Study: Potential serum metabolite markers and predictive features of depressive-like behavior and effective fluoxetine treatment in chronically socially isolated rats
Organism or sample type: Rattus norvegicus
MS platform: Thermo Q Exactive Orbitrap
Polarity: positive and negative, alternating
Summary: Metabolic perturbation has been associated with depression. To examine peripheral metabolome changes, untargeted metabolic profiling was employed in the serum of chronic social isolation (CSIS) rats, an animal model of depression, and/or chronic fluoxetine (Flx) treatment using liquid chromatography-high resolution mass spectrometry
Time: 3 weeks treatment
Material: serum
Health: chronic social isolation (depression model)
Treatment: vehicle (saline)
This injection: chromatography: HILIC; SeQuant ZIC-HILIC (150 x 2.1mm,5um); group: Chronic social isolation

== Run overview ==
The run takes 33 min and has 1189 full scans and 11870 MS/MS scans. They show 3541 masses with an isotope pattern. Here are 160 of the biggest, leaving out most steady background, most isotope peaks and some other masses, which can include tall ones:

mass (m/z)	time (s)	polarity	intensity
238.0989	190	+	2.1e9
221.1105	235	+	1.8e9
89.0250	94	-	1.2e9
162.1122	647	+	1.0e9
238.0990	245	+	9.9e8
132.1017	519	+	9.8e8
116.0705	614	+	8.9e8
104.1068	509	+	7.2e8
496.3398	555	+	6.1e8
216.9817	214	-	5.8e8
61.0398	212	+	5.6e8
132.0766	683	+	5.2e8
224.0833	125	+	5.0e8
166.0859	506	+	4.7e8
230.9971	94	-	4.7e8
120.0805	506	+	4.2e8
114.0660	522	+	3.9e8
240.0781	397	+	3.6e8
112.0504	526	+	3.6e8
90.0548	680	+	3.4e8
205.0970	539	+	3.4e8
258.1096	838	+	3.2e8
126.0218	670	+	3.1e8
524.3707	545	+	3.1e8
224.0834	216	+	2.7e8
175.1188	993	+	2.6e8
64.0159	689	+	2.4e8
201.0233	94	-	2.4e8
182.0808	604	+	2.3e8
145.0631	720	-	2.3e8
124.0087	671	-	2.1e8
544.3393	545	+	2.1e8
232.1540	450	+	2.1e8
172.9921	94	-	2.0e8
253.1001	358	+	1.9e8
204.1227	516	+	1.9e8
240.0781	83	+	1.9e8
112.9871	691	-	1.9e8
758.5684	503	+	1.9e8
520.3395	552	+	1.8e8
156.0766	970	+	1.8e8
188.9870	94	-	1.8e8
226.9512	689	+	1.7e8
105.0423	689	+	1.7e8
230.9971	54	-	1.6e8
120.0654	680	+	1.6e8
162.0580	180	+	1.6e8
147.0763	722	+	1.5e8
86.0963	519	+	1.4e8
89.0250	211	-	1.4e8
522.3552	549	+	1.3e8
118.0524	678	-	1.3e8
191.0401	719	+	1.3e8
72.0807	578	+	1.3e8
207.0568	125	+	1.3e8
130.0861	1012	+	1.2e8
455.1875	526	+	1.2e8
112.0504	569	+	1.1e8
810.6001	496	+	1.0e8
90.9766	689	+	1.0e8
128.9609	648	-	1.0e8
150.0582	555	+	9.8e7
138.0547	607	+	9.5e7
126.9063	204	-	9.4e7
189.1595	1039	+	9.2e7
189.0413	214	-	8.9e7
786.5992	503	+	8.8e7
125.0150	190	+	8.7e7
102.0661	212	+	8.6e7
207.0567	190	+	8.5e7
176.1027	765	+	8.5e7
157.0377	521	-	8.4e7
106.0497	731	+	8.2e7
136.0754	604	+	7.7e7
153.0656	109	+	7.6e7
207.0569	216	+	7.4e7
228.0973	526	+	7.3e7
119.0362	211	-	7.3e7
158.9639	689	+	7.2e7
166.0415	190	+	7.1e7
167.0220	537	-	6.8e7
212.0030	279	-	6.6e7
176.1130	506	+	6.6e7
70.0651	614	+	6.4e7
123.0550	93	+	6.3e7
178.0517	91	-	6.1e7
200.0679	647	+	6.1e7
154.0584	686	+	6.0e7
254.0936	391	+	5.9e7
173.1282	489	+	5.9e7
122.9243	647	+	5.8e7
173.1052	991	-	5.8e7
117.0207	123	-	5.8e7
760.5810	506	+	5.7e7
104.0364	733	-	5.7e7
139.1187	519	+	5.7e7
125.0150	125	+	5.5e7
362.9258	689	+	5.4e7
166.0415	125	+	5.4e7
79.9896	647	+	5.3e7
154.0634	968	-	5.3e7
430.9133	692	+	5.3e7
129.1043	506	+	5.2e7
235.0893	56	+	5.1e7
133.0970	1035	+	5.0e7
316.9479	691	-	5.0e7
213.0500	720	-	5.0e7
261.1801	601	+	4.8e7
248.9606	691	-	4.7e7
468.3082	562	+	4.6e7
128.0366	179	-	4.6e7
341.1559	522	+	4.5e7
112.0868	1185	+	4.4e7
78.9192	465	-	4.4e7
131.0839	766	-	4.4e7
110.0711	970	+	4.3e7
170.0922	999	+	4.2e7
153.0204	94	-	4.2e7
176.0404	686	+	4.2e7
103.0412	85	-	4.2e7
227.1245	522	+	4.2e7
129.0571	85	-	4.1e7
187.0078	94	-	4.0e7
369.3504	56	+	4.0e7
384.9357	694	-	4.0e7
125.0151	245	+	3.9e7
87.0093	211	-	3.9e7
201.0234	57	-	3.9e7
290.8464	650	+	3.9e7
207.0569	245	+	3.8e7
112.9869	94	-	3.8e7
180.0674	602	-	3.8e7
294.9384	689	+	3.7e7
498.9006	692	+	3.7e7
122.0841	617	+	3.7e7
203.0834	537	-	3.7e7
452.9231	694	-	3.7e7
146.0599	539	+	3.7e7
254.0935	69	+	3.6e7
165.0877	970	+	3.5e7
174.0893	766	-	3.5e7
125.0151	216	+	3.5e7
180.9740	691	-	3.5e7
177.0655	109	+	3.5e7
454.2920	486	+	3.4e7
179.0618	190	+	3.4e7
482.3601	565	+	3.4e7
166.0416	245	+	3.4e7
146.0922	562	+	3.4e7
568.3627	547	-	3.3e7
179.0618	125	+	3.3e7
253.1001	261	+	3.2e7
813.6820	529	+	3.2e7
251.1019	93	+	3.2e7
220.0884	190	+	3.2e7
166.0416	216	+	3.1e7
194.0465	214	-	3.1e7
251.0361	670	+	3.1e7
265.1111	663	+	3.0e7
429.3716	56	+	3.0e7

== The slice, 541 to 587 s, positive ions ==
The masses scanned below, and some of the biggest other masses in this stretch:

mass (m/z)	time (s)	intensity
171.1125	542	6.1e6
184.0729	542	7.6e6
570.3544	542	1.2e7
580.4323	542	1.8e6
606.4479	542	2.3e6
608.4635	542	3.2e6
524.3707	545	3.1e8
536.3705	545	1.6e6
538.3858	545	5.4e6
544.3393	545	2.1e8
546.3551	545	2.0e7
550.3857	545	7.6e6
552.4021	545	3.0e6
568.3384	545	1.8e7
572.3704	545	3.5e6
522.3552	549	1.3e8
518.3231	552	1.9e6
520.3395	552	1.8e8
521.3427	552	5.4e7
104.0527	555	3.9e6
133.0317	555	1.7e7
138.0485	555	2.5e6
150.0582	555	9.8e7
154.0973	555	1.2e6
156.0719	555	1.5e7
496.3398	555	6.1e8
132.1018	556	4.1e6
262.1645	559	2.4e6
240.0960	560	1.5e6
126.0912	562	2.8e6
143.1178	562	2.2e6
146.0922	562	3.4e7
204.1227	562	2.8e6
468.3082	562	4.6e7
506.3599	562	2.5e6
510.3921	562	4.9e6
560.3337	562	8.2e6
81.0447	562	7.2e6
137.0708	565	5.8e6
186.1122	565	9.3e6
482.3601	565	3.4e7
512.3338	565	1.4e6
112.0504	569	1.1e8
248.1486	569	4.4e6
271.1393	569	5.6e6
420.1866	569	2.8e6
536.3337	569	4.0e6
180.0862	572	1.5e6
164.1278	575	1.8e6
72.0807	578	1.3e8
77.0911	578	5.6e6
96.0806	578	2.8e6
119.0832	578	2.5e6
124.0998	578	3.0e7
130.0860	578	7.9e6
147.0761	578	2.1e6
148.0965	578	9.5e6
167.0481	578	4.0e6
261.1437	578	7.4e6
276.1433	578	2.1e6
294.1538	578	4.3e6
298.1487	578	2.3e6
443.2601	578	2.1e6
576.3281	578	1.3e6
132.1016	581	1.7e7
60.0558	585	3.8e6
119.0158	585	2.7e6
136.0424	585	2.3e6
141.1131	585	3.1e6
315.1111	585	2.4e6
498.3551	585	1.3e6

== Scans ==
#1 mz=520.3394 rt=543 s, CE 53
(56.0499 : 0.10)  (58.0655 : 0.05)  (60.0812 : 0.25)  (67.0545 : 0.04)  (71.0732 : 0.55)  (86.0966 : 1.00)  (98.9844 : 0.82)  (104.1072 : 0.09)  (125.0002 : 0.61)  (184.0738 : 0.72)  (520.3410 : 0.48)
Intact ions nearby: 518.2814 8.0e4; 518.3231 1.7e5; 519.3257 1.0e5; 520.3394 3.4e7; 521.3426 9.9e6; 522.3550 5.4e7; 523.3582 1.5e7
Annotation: [M+H]+ of LPC 18:2, C26H50NO7P (rule-based lipid annotation).
Annotated peaks: 520.3410: C26H51NO7P+ (precursor) | 184.0738: C5H15NO4P+ | 125.0002: C2H6O4P+ | 104.1072: C5H14NO+ | 98.9844: H4O4P+ | 86.0966: C5H12N+ | 67.0545: C5H7+ | 60.0812: C3H10N+ | 58.0655: C3H8N+ | 56.0499: C3H6N+

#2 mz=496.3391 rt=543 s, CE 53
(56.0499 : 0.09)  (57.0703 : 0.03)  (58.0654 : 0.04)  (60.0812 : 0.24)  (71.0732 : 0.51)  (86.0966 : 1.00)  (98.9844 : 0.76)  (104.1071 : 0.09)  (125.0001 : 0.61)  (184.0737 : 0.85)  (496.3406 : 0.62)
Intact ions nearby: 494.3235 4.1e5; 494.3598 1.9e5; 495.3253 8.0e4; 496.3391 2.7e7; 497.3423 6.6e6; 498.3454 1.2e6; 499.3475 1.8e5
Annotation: lysophosphatidylcholine; LPC 16:0; C24H50NO7P; [M+H]+.
Annotated peaks: 496.3406: C24H51NO7P+ (precursor) | 184.0737: C5H15NO4P+ | 125.0001: C2H6O4P+ | 104.1071: C5H14NO+ | 98.9844: H4O4P+ | 86.0966: C5H12N+ | 60.0812: C3H10N+ | 58.0654: C3H8N+ | 56.0499: C3H6N+

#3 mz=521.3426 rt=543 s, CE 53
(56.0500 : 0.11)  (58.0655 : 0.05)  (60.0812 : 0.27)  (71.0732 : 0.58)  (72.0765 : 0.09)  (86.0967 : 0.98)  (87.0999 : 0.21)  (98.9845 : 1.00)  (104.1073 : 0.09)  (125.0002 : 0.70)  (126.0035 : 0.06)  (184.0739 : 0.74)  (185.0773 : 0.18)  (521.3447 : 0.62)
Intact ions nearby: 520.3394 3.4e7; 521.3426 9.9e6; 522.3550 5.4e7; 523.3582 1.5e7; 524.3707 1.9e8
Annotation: Likely the lipid LPC 18:2 (C26H51NO7P, [M]+). The selected precursor is its M+1 isotope peak.

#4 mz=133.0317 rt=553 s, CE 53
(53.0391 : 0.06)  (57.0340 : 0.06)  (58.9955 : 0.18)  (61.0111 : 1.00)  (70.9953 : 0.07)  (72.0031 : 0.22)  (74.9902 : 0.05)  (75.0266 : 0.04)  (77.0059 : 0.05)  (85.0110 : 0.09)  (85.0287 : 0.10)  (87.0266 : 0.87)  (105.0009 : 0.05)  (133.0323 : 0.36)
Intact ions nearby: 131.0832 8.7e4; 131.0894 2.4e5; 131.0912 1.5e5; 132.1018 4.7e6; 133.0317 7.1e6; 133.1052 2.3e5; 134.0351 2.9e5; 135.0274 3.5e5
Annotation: The ion is C5H9O2S+.
Annotated peaks: 133.0323: C5H9O2S+ (precursor) | 105.0009: C3H5O2S+ (C2H4 lost) | 87.0266: C4H7S+ (CH2O2 lost) | 85.0287: C4H5O2+ (CH4S lost) | 85.0110: C4H5S+ (CH4O2 lost) | 77.0059: C2H5OS+ (C3H4O lost) | 74.9902: C2H3OS+ (C3H6O lost) | 70.9953: C3H3S+ (C2H6O2 lost) | 61.0111: C2H5S+ (C3H4O2 lost) | 58.9955: C2H3S+ (C3H6O2 lost) | 57.0340: C3H5O+ (C2H4OS lost) | 53.0391: C4H5+ (CH4O2S lost)

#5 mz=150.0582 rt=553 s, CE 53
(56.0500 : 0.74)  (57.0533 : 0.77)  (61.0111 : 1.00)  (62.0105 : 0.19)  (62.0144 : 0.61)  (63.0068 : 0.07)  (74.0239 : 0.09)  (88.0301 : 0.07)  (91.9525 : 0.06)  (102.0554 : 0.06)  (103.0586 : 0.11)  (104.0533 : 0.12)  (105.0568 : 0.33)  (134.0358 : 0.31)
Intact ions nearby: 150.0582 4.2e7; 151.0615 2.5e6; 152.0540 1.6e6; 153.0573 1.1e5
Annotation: [M+H]+ of C5H11NO2S, probably Methionine, CSCCC(N)C(=O)O. Likely class: Carboxylic acids and derivatives.
Structure candidates for C5H11NO2S [M+H]+, most likely first: Methionine, CSCCC(N)C(=O)O: 85% | something else: 15%
Annotated peaks: 104.0533: C4H10NS+ (CH2O2 lost) | 102.0554: C4H8NO2+ (CH4S lost) | 74.0239: C2H4NO2+ (C3H8S lost) | 61.0111: C2H5S+ (C3H7NO2 lost) | 56.0500: C3H6N+ (C2H6O2S lost)

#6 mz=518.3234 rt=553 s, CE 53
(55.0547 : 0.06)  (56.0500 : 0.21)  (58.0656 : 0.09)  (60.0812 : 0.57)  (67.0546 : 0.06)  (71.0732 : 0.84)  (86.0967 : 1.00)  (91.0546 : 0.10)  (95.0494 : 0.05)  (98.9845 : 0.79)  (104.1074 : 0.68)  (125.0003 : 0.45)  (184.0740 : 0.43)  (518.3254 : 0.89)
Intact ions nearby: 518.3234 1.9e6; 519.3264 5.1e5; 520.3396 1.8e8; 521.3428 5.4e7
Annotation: Elutes with scan 2, and the two masses fit one molecule, C24H50NO7P, as [M+H]+ there and [M+Na]+ here. From this scan alone: The ion is C26H49NO7P+. Likely class: Glycerophospholipids.
Annotated peaks: 518.3254: C26H49NO7P+ (precursor) | 184.0740: C5H15NO4P+ | 125.0003: C2H6O4P+ | 104.1074: C5H14NO+ | 98.9845: H4O4P+ | 95.0494: C6H7O+ | 91.0546: C7H7+ | 86.0967: C5H12N+ | 67.0546: C5H7+ | 60.0812: C3H10N+ | 58.0656: C3H8N+ | 56.0500: C3H6N+ | 55.0547: C4H7+

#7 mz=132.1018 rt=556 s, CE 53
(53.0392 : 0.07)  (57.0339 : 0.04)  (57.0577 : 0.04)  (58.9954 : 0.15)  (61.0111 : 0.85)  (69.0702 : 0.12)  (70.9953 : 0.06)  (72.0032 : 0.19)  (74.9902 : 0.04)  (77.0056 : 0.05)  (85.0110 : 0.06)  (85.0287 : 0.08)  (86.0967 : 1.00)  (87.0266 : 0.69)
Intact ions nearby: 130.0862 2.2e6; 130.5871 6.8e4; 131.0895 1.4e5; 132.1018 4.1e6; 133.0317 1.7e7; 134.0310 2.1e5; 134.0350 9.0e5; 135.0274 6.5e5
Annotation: Likely formula C6H13NO2 ([M+H]+, ion C6H14NO2+). Much of the strong signal is not assigned to this ion.

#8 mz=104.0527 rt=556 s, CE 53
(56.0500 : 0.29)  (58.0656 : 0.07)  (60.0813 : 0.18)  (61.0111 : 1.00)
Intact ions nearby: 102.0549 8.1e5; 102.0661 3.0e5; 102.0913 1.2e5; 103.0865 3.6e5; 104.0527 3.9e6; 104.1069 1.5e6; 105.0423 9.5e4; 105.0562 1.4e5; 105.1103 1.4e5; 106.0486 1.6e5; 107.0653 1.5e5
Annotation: Appears at about the same time as scan 5, which has this ion among its fragments, so it may be a piece formed before the scan. From this scan alone: Likely formula C4H9NS ([M+H]+, ion C4H10NS+).
Structure candidates for C4H9NS [M+H]+, most likely first: CSCCC=N (in silico): 17% | 1-(methylsulfanylmethyl)aziridine, CSCN1CC1: 10% | N-(methylsulfanylmethyl)ethenamine, C=CNCSC: 5% | something else: 68%
Annotated peaks: 61.0111: C2H5S+ (C2H5N lost) | 60.0813: C3H10N+ (CS lost) | 58.0656: C3H8N+ (CH2S lost) | 56.0500: C3H6N+ (CH4S lost)

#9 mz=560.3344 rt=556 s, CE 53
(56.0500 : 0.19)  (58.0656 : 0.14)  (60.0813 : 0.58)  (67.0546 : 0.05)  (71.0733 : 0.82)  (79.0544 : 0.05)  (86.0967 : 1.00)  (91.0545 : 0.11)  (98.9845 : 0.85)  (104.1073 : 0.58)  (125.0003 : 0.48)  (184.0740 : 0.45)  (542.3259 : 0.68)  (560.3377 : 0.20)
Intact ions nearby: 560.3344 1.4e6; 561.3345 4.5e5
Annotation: Likely formula C28H50NO8P ([M+H]+, ion C28H51NO8P+). Likely class: Glycerophospholipids.
Annotated peaks: 560.3377: C28H51NO8P+ (precursor) | 542.3259: C28H49NO7P+ (H2O lost) | 184.0740: C5H15NO4P+ | 125.0003: C2H6O4P+ | 104.1073: C5H14NO+ | 98.9845: H4O4P+ | 91.0545: C7H7+ | 86.0967: C5H12N+ | 79.0544: C6H7+ | 67.0546: C5H7+ | 60.0813: C3H10N+ | 58.0656: C3H8N+ | 56.0500: C3H6N+

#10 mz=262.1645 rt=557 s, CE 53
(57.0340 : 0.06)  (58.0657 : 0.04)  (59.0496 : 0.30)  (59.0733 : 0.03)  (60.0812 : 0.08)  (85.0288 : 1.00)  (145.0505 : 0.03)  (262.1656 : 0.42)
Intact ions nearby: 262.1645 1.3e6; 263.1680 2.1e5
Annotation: Level 3: CAR 5:0;O | C12H23NO5 | [M+H]+.
Annotated peaks: 262.1656: C12H24NO5+ (precursor) | 85.0288: C4H5O2+ (C8H19NO3 lost) | 60.0812: C3H10N+ | 59.0496: C3H7O+ | 57.0340: C3H5O+

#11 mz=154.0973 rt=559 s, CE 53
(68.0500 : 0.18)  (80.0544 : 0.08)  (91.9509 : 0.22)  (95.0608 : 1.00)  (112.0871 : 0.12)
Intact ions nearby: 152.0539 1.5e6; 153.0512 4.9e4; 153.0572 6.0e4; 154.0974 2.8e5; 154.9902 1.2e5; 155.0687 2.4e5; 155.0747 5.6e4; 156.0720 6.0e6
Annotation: Likely formula C7H11N3O ([M+H]+, ion C7H12N3O+).
Structure candidates for C7H11N3O [M+H]+, most likely first: N-Acetylhistamine, CC(=O)NCCc1c[nH]cn1: 47% | N-[2-(1H-imidazol-2-yl)ethyl]acetamide, CC(=O)NCCc1ncc[nH]1: 3% | something else: 50%
Annotated peaks: 112.0871: C5H10N3+ (C2H2O lost) | 95.0608: C5H7N2+ (C2H5NO lost) | 68.0500: C4H6N+ (C3H6N2O lost)

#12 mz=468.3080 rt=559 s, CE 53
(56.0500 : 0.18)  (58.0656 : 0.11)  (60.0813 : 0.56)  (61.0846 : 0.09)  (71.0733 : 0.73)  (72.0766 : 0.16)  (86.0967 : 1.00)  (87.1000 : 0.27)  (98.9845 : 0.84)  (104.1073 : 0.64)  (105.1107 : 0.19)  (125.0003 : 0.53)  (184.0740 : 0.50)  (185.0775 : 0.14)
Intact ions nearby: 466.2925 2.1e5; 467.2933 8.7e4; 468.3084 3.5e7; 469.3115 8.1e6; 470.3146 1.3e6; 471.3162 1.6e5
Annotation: Lipid: LPC 14:0 (C22H46NO7P, [M+H]+).
Annotated peaks: 184.0740: C5H15NO4P+ | 125.0003: C2H6O4P+ | 104.1073: C5H14NO+ | 98.9845: H4O4P+ | 86.0967: C5H12N+ | 60.0813: C3H10N+ | 58.0656: C3H8N+ | 56.0500: C3H6N+

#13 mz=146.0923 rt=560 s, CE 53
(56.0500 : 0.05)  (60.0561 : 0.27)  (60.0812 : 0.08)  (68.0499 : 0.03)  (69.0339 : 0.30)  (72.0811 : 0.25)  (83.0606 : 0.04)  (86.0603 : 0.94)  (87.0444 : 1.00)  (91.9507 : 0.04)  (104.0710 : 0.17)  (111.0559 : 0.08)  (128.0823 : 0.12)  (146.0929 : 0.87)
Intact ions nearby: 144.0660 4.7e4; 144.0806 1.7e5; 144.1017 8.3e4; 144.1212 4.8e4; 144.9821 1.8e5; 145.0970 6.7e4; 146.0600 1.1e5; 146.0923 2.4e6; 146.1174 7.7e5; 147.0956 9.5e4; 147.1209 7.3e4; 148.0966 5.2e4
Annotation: Putatively 4-guanidinobutanoic acid (C5H11N3O2, [M+H]+): N=C(N)NCCCC(=O)O. Compound class: Organic acids and derivatives / Carboxylic acids and derivatives.
Annotated peaks: 146.0929: C5H12N3O2+ (precursor) | 128.0823: C5H10N3O+ (H2O lost) | 111.0559: C5H7N2O+ (H2O + NH3 lost) | 104.0710: C4H10NO2+ (CH2N2 lost) | 87.0444: C4H7O2+ (CH5N3 lost) | 86.0603: C4H8NO+ (CH4N2O lost) | 83.0606: C4H7N2+ (CH5NO2 lost) | 69.0339: C4H5O+ (CH7N3O lost) | 68.0499: C4H6N+ (CH6N2O2 lost) | 56.0500: C3H6N+ (C2H6N2O2 lost)

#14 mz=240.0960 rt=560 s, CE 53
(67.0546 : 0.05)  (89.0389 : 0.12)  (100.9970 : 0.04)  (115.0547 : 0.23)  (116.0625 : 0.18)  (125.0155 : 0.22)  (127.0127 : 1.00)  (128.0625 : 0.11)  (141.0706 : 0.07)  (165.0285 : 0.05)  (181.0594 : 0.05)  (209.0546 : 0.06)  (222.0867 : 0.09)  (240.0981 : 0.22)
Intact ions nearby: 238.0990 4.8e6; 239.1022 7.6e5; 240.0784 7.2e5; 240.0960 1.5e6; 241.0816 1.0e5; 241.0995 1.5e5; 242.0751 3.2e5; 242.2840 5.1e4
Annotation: The ion is C13H17ClNO+. The selected precursor is its M+2 isotope peak.

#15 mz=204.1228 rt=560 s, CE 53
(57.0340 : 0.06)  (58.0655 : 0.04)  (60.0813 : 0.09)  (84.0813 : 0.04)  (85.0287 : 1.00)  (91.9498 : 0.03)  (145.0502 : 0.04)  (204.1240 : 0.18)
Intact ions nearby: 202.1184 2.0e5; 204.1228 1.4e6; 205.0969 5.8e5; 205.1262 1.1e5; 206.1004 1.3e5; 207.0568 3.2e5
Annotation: [M+H]+ of Acetylcarnitine (C9H17NO4); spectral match. CC(=O)OC(CC(=O)[O-])C[N+](C)(C)C. Belongs to Lipids and lipid-like molecules > Fatty Acyls.
Annotated peaks: 204.1240: C9H18NO4+ (precursor) | 85.0287: C4H5O2+ acylcarnitine marker | 84.0813: C5H10N+ (C4H8O4 lost) | 60.0813: C3H10N+ protonated trimethylamine | 58.0655: C3H8N+ dimethyliminium | 57.0340: C3H5O+ (C6H13NO3 lost)

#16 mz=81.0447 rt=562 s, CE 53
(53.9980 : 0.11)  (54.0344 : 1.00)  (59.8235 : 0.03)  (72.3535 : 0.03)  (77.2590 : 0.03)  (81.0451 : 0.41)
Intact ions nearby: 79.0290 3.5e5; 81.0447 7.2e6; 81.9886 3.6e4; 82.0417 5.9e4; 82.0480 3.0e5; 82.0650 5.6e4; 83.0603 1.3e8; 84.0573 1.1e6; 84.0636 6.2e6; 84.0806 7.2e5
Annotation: Likely formula C4H4N2 ([M+H]+, ion C4H5N2+).
Structure candidates for C4H4N2 [M+H]+, most likely first: Pyrimidine, c1cncnc1: 29% | Pyridazine, c1ccnnc1: 7% | Pyrazine, c1cnccn1: 7% | something else: 57%
Annotated peaks: 81.0451: C4H5N2+ (precursor) | 54.0344: C3H4N+ (HCN lost)

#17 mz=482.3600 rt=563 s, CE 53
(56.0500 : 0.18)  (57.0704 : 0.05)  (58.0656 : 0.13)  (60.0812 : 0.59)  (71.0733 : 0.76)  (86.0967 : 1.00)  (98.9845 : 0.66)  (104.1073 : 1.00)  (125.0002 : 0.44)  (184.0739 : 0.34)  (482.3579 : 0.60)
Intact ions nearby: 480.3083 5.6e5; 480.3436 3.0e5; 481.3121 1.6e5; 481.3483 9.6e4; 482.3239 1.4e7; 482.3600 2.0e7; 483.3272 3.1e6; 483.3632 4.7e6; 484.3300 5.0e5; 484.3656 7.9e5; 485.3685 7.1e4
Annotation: [M+H]+ of LPC O-16:0, C24H52NO6P; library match, given at the level the spectrum supports. Belongs to ether lysophosphatidylcholine.
Annotated peaks: 482.3579: C24H53NO6P+ (precursor) | 184.0739: C5H15NO4P+ | 125.0002: C2H6O4P+ | 104.1073: C5H14NO+ | 98.9845: H4O4P+ | 86.0967: C5H12N+ | 60.0812: C3H10N+ | 58.0656: C3H8N+ | 57.0704: C4H9+ | 56.0500: C3H6N+

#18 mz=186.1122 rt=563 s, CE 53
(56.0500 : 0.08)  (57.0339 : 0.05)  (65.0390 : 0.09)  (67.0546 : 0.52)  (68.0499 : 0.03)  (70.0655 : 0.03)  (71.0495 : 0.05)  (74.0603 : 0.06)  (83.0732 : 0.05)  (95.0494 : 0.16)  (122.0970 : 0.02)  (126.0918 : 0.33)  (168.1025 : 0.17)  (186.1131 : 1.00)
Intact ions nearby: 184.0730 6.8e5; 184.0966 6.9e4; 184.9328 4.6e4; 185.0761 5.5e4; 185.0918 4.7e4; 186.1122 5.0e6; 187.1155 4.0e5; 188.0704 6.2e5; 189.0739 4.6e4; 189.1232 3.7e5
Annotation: The ion is C9H16NO3+.
Annotated peaks: 186.1131: C9H16NO3+ (precursor) | 168.1025: C9H14NO2+ (H2O lost) | 126.0918: C7H12NO+ (C2H4O2 lost) | 122.0970: C8H12N+ (CH2O2 + H2O lost) | 95.0494: C6H7O+ (C3H9NO2 lost) | 74.0603: C3H8NO+ (C6H8O2 lost) | 71.0495: C4H7O+ (C5H9NO2 lost) | 70.0655: C4H8N+ (C5H8O3 lost) | 68.0499: C4H6N+ (C5H10O3 lost) | 67.0546: C5H7+ (C4H9NO3 lost) | 65.0390: C5H5+ (C4H11NO3 lost) | 57.0339: C3H5O+ (C6H11NO2 lost) | 56.0500: C3H6N+ (C6H10O3 lost)

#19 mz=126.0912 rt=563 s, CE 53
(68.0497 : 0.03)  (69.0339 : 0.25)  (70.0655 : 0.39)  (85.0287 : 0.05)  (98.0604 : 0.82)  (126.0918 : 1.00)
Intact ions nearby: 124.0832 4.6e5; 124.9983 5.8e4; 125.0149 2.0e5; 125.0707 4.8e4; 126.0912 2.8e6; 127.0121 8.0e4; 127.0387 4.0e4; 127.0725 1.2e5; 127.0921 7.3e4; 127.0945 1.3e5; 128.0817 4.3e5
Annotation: Appears at about the same time as scan 18, which has this ion among its fragments, so it may be a piece formed before the scan. Without that clue: The ion is C7H12NO+.
Structure candidates, most likely first: 1-(3-hydroxypropyl)pyrrolidin-2-one, O=C1CCCN1CCCO as [M+H-H2O]+: 18% | 1-prop-2-enylpyrrolidin-2-one, C=CCN1CCCC1=O as [M+H]+: 3% | something else: 79%
Annotated peaks: 126.0918: C7H12NO+ (precursor) | 98.0604: C5H8NO+ (C2H4 lost) | 70.0655: C4H8N+ (C3H4O lost) | 69.0339: C4H5O+ (C3H7N lost)

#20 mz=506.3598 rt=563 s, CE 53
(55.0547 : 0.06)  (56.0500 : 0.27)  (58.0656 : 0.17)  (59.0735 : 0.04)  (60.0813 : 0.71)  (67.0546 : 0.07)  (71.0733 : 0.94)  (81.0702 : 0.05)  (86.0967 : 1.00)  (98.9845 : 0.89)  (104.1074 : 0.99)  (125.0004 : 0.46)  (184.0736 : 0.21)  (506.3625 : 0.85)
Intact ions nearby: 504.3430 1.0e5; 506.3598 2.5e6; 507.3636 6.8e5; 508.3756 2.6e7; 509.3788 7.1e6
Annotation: Likely formula C26H52NO6P ([M+H]+, ion C26H53NO6P+). Likely class: Glycerophospholipids.
Annotated peaks: 506.3625: C26H53NO6P+ (precursor) | 184.0736: C5H15NO4P+ | 125.0004: C2H6O4P+ | 104.1074: C5H14NO+ | 98.9845: H4O4P+ | 86.0967: C5H12N+ | 81.0702: C6H9+ | 67.0546: C5H7+ | 60.0813: C3H10N+ | 58.0656: C3H8N+ | 56.0500: C3H6N+ | 55.0547: C4H7+

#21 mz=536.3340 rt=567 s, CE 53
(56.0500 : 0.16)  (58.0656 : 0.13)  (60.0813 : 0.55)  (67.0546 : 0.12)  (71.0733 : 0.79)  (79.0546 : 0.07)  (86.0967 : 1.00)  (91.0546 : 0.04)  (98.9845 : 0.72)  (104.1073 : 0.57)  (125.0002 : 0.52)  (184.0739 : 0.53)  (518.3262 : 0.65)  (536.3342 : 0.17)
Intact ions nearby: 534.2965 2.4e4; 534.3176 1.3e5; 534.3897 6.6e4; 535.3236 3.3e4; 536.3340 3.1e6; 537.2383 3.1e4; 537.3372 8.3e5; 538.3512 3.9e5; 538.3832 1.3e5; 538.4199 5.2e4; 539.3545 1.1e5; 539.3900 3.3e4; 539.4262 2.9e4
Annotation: Likely the lipid PC 18:1 (C26H50NO8P, [M+H]+).
Annotated peaks: 536.3342: C26H51NO8P+ (precursor) | 518.3262: C26H49NO7P+ (H2O lost) | 184.0739: C5H15NO4P+ | 125.0002: C2H6O4P+ | 104.1073: C5H14NO+ | 98.9845: H4O4P+ | 91.0546: C7H7+ | 86.0967: C5H12N+ | 79.0546: C6H7+ | 67.0546: C5H7+ | 60.0813: C3H10N+ | 58.0656: C3H8N+ | 56.0500: C3H6N+

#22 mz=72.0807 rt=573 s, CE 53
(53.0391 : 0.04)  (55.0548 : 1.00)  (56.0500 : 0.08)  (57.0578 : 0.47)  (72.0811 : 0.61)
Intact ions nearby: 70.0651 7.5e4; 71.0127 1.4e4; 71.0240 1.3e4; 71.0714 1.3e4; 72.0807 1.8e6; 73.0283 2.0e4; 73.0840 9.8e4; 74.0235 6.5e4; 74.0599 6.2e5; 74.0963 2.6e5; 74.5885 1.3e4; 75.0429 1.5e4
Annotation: The ion is C4H10N+. Possibly formed in the source.
Annotated peaks: 72.0811: C4H10N+ (precursor) | 56.0500: C3H6N+ (CH4 lost) | 55.0548: C4H7+ (NH3 lost)

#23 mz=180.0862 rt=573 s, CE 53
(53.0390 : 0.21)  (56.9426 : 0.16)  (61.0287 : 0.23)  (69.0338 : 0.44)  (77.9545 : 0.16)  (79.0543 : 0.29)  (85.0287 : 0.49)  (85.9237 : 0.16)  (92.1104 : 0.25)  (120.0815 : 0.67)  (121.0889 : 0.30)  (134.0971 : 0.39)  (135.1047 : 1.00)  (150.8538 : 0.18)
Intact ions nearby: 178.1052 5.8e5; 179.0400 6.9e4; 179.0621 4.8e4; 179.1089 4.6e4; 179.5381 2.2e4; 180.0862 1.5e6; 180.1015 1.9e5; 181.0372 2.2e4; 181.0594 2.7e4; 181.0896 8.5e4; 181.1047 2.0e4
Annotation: The ion is C6H14NO5+.

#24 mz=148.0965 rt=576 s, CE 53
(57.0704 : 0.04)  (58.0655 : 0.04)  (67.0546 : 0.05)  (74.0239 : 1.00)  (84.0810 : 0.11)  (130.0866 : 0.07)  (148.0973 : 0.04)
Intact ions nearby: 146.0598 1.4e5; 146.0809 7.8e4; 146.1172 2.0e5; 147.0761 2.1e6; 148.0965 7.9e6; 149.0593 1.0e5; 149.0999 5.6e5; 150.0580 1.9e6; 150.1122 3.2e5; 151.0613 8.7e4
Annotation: Hydroxyisoleucine, C6H13NO3, [M+H]+, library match (level 2). SMILES CC(O)C(C)C(N)C(=O)O.
Annotated peaks: 148.0973: C6H14NO3+ (precursor) | 130.0866: C6H12NO2+ (H2O lost) | 84.0810: C5H10N+ (CH2O2 + H2O lost) | 74.0239: C2H4NO2+ (C4H10O lost) | 67.0546: C5H7+ | 58.0655: C3H8N+ (C3H6O3 lost) | 57.0704: C4H9+ (C2H5NO3 lost)

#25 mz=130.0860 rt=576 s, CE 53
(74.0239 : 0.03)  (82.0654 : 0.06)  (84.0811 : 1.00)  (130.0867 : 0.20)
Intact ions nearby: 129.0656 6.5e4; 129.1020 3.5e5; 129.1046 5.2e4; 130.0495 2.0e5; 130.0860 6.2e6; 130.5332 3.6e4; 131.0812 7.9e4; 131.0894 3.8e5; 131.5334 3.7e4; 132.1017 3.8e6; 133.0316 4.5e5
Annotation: Appears at about the same time as scan 24, and together they fit one molecule, C6H13NO3, as [M+H]+ there and [M+H-H2O]+ here. That would make the ion C6H12NO2+.
Structure candidates for C6H11NO2 [M+H]+, most likely first: Pipecolic acid, O=C(O)C1CCCCN1: 10% | something else: 90%
Annotated peaks: 130.0867: C6H12NO2+ (precursor) | 84.0811: C5H10N+ (CH2O2 lost) | 82.0654: C5H8N+ (CH4O2 lost)

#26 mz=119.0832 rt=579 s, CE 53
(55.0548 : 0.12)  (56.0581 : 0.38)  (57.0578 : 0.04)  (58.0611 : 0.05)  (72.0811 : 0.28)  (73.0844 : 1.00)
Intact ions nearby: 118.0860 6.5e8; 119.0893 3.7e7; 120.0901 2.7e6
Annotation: No formula scored well. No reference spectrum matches. The spectrum may be mixed.

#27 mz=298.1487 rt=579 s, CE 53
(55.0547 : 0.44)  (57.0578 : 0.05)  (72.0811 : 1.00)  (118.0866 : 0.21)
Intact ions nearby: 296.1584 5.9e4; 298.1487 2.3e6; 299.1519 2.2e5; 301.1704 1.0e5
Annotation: Precursor loses C6H12O6 to 118.0866. Ranked ion formulas (unconfirmed): C11H24NO8+ 0.83. If right, neutral C11H23NO8, [M+H]+. Under C11H24NO8+: fragment formulas: 118.0866 C5H12NO2+, 72.0811 C4H10N+, 55.0547 C4H7+. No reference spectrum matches.

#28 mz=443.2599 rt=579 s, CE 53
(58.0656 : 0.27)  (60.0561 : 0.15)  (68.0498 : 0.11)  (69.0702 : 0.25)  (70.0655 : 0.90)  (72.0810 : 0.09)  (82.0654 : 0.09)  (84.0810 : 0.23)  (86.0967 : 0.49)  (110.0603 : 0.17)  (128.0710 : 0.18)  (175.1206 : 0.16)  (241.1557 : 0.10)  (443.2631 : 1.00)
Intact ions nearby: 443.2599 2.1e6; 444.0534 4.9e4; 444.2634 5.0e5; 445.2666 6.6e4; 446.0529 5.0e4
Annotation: No formula scored well. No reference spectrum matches. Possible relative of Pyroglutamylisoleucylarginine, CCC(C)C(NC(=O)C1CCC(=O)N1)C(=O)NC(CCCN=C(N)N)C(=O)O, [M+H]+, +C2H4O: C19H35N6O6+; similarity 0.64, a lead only.

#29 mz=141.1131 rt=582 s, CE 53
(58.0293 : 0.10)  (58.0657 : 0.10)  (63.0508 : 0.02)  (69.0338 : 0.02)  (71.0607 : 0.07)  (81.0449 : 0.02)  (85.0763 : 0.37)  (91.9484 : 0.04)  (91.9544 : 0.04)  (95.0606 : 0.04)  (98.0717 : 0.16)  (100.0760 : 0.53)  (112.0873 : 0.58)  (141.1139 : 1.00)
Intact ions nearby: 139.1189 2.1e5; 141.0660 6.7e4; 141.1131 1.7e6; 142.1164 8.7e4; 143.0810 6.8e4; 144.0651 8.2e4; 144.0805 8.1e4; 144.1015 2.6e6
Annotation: [M+H]+ of C6H12N4, probably Methenamine, C1N2CN3CN1CN(C2)C3.
Structure candidates for C6H12N4 [M+H]+, most likely first: Methenamine, C1N2CN3CN1CN(C2)C3: 80% | something else: 20%
Annotated peaks: 141.1139: C6H13N4+ (precursor) | 112.0873: C5H10N3+ (CH3N lost) | 98.0717: C4H8N3+ (C2H5N lost) | 95.0606: C5H7N2+ (CH6N2 lost) | 85.0763: C4H9N2+ (C2H4N2 lost) | 81.0449: C4H5N2+ (C2H8N2 lost) | 71.0607: C3H7N2+ (C3H6N2 lost) | 58.0657: C3H8N+ (C3H5N3 lost)

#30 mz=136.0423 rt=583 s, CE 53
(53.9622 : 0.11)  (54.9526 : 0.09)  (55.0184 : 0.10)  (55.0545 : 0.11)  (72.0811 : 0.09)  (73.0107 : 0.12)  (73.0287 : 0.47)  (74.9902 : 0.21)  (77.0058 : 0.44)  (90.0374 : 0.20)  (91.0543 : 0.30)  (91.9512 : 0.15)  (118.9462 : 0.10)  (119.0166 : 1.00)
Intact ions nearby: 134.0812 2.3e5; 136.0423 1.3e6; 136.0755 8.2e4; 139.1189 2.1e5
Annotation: [M+H]+ of C4H9NO2S, probably Methylcysteine, CSCC(N)C(=O)O. Likely class: Carboxylic acids and derivatives.
Structure candidates for C4H9NO2S [M+H]+, most likely first: Methylcysteine, CSCC(N)C(=O)O: 83% | something else: 17%
Annotated peaks: 119.0166: C4H7O2S+ (NH3 lost) | 90.0374: C3H8NS+ (CH2O2 lost) | 77.0058: C2H5OS+ (C2H5NO lost) | 74.9902: C2H3OS+ (C2H7NO lost) | 73.0287: C3H5O2+ (CH5NS lost) | 73.0107: C3H5S+ (CH5NO2 lost) | 72.0811: C4H10N+ (O2S lost) | 55.0545: C4H7+ (H3NO2S lost) | 55.0184: C3H3O+

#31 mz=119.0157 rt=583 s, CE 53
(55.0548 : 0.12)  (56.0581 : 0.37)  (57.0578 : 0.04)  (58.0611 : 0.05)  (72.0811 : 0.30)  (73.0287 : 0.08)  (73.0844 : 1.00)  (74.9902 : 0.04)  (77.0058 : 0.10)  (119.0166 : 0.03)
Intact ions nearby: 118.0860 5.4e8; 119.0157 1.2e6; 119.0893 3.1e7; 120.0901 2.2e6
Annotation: Elutes with scan 30, and the two masses fit one molecule, C4H9NO2S, as [M+H]+ there and [M+H-NH3]+ here. Going by this scan only: No formula scored well. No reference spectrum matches. The spectrum may be mixed.

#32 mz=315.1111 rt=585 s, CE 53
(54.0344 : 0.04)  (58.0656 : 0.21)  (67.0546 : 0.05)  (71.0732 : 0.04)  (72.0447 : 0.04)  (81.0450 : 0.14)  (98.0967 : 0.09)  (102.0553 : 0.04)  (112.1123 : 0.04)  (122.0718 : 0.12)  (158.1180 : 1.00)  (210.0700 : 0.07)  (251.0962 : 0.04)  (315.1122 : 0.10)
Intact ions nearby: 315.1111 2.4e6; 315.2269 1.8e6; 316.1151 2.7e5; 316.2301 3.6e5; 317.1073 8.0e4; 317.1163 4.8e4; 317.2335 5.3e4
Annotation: Ranked ion formulas (unconfirmed): C12H19N4O4S+ 0.59. If right, neutral C12H18N4O4S, [M+H]+. Under C12H19N4O4S+: fragments: 210.0700 C9H12N3OS+, 158.1180 C8H16NO2+, 122.0718 C6H8N3+, 102.0553 C4H8NO2+, 98.0967 C6H12N+, 81.0450 C4H5N2+, 67.0546 C5H7+, 58.0656 C3H8N+. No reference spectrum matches.

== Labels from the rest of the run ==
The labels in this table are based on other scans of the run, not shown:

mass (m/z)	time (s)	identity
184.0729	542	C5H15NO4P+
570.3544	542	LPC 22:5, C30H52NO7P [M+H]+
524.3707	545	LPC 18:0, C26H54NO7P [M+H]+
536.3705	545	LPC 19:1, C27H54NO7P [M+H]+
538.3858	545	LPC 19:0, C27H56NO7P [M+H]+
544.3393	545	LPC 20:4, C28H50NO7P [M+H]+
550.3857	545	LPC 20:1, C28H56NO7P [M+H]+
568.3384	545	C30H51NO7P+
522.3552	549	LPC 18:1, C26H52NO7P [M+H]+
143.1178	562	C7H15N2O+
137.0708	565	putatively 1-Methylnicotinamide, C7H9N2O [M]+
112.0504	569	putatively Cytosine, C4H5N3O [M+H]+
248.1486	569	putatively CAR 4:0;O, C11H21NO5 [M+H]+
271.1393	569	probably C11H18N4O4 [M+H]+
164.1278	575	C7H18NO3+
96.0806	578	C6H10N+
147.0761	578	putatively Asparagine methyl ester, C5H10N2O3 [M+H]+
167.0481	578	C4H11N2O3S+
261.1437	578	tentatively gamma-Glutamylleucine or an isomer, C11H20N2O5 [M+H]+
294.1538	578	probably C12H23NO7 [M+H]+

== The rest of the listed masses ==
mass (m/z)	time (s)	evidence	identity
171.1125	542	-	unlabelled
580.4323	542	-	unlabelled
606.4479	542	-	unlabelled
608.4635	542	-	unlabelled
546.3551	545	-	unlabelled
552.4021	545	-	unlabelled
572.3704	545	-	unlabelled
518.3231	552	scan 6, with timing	C26H49NO7P+, though it may just be [M+Na]+ of the molecule that gives 496.3398 (LPC 16:0)
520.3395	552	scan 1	LPC 18:2, C26H50NO7P [M+H]+
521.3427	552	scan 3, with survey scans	probably an isotope peak of 520.3395
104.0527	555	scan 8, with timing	C4H10NS+, probably an in-source fragment of the molecule that gives 150.0582 (likely Methionine)
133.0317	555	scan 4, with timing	probably [M+H-NH3]+ of the molecule that gives 150.0582 (likely Methionine)
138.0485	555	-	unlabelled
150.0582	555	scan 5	likely Methionine, C5H11NO2S [M+H]+
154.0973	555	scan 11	probably C7H11N3O [M+H]+
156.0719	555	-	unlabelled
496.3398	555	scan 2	LPC 16:0, C24H50NO7P [M+H]+
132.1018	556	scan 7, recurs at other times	probably C6H13NO2 [M+H]+ (the spectrum may be mixed) (perhaps background, or a peak's tail)
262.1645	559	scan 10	CAR 5:0;O, C12H23NO5 [M+H]+
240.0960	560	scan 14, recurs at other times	perhaps an isotope peak of C13H17ClNO+ (perhaps background, or a peak's tail)
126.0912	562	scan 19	C7H12NO+
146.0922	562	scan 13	putatively 4-guanidinobutanoic acid, C5H11N3O2 [M+H]+
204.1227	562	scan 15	putatively Acetylcarnitine, C9H17NO4 [M+H]+
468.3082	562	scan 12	LPC 14:0, C22H46NO7P [M+H]+
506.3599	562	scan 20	probably C26H52NO6P [M+H]+
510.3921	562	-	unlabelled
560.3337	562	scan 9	probably C28H50NO8P [M+H]+
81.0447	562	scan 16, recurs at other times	probably C4H4N2 [M+H]+ (perhaps background, or a peak's tail)
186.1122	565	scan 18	C9H16NO3+
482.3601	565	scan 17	putatively LPC O-16:0, C24H52NO6P [M+H]+
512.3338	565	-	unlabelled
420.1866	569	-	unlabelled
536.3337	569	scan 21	likely PC 18:1, C26H50NO8P [M+H]+
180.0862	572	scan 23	probably C6H14NO5+
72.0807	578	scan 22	C4H10N+
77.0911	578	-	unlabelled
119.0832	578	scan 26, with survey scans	probably an isotope peak of 118.0860
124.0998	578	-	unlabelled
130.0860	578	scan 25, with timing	probably [M+H-H2O]+ of the molecule that gives 148.0965 (putatively Hydroxyisoleucine)
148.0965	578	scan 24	putatively Hydroxyisoleucine, C6H13NO3 [M+H]+
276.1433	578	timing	probably [M+H-H2O]+ of the molecule that gives 294.1538 (C12H23NO7)
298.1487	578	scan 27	unlabelled
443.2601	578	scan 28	unlabelled
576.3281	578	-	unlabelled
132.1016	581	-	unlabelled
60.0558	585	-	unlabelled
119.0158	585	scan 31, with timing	probably [M+H-NH3]+ of the molecule that gives 136.0424 (likely Methylcysteine)
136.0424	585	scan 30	likely Methylcysteine, C4H9NO2S [M+H]+
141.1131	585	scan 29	likely Methenamine, C6H12N4 [M+H]+, usually a lab contaminant
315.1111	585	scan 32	unlabelled
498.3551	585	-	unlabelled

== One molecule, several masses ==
- At 555 s, 3 masses probably come from one molecule, likely Methionine (C5H11NO2S): 150.0582 [M+H]+, 133.0317 [M+H-NH3]+ and 104.0527 fragment.
- At 578 s, 2 masses probably come from one molecule, putatively Hydroxyisoleucine (C6H13NO3): 148.0965 [M+H]+ and 130.0860 [M+H-H2O]+.
- At 578 s, 2 masses probably come from one molecule, C12H23NO7: 294.1538 [M+H]+ and 276.1433 [M+H-H2O]+.
- At 585 s, 2 masses probably come from one molecule, likely Methylcysteine (C4H9NO2S): 136.0424 [M+H]+ and 119.0158 [M+H-NH3]+.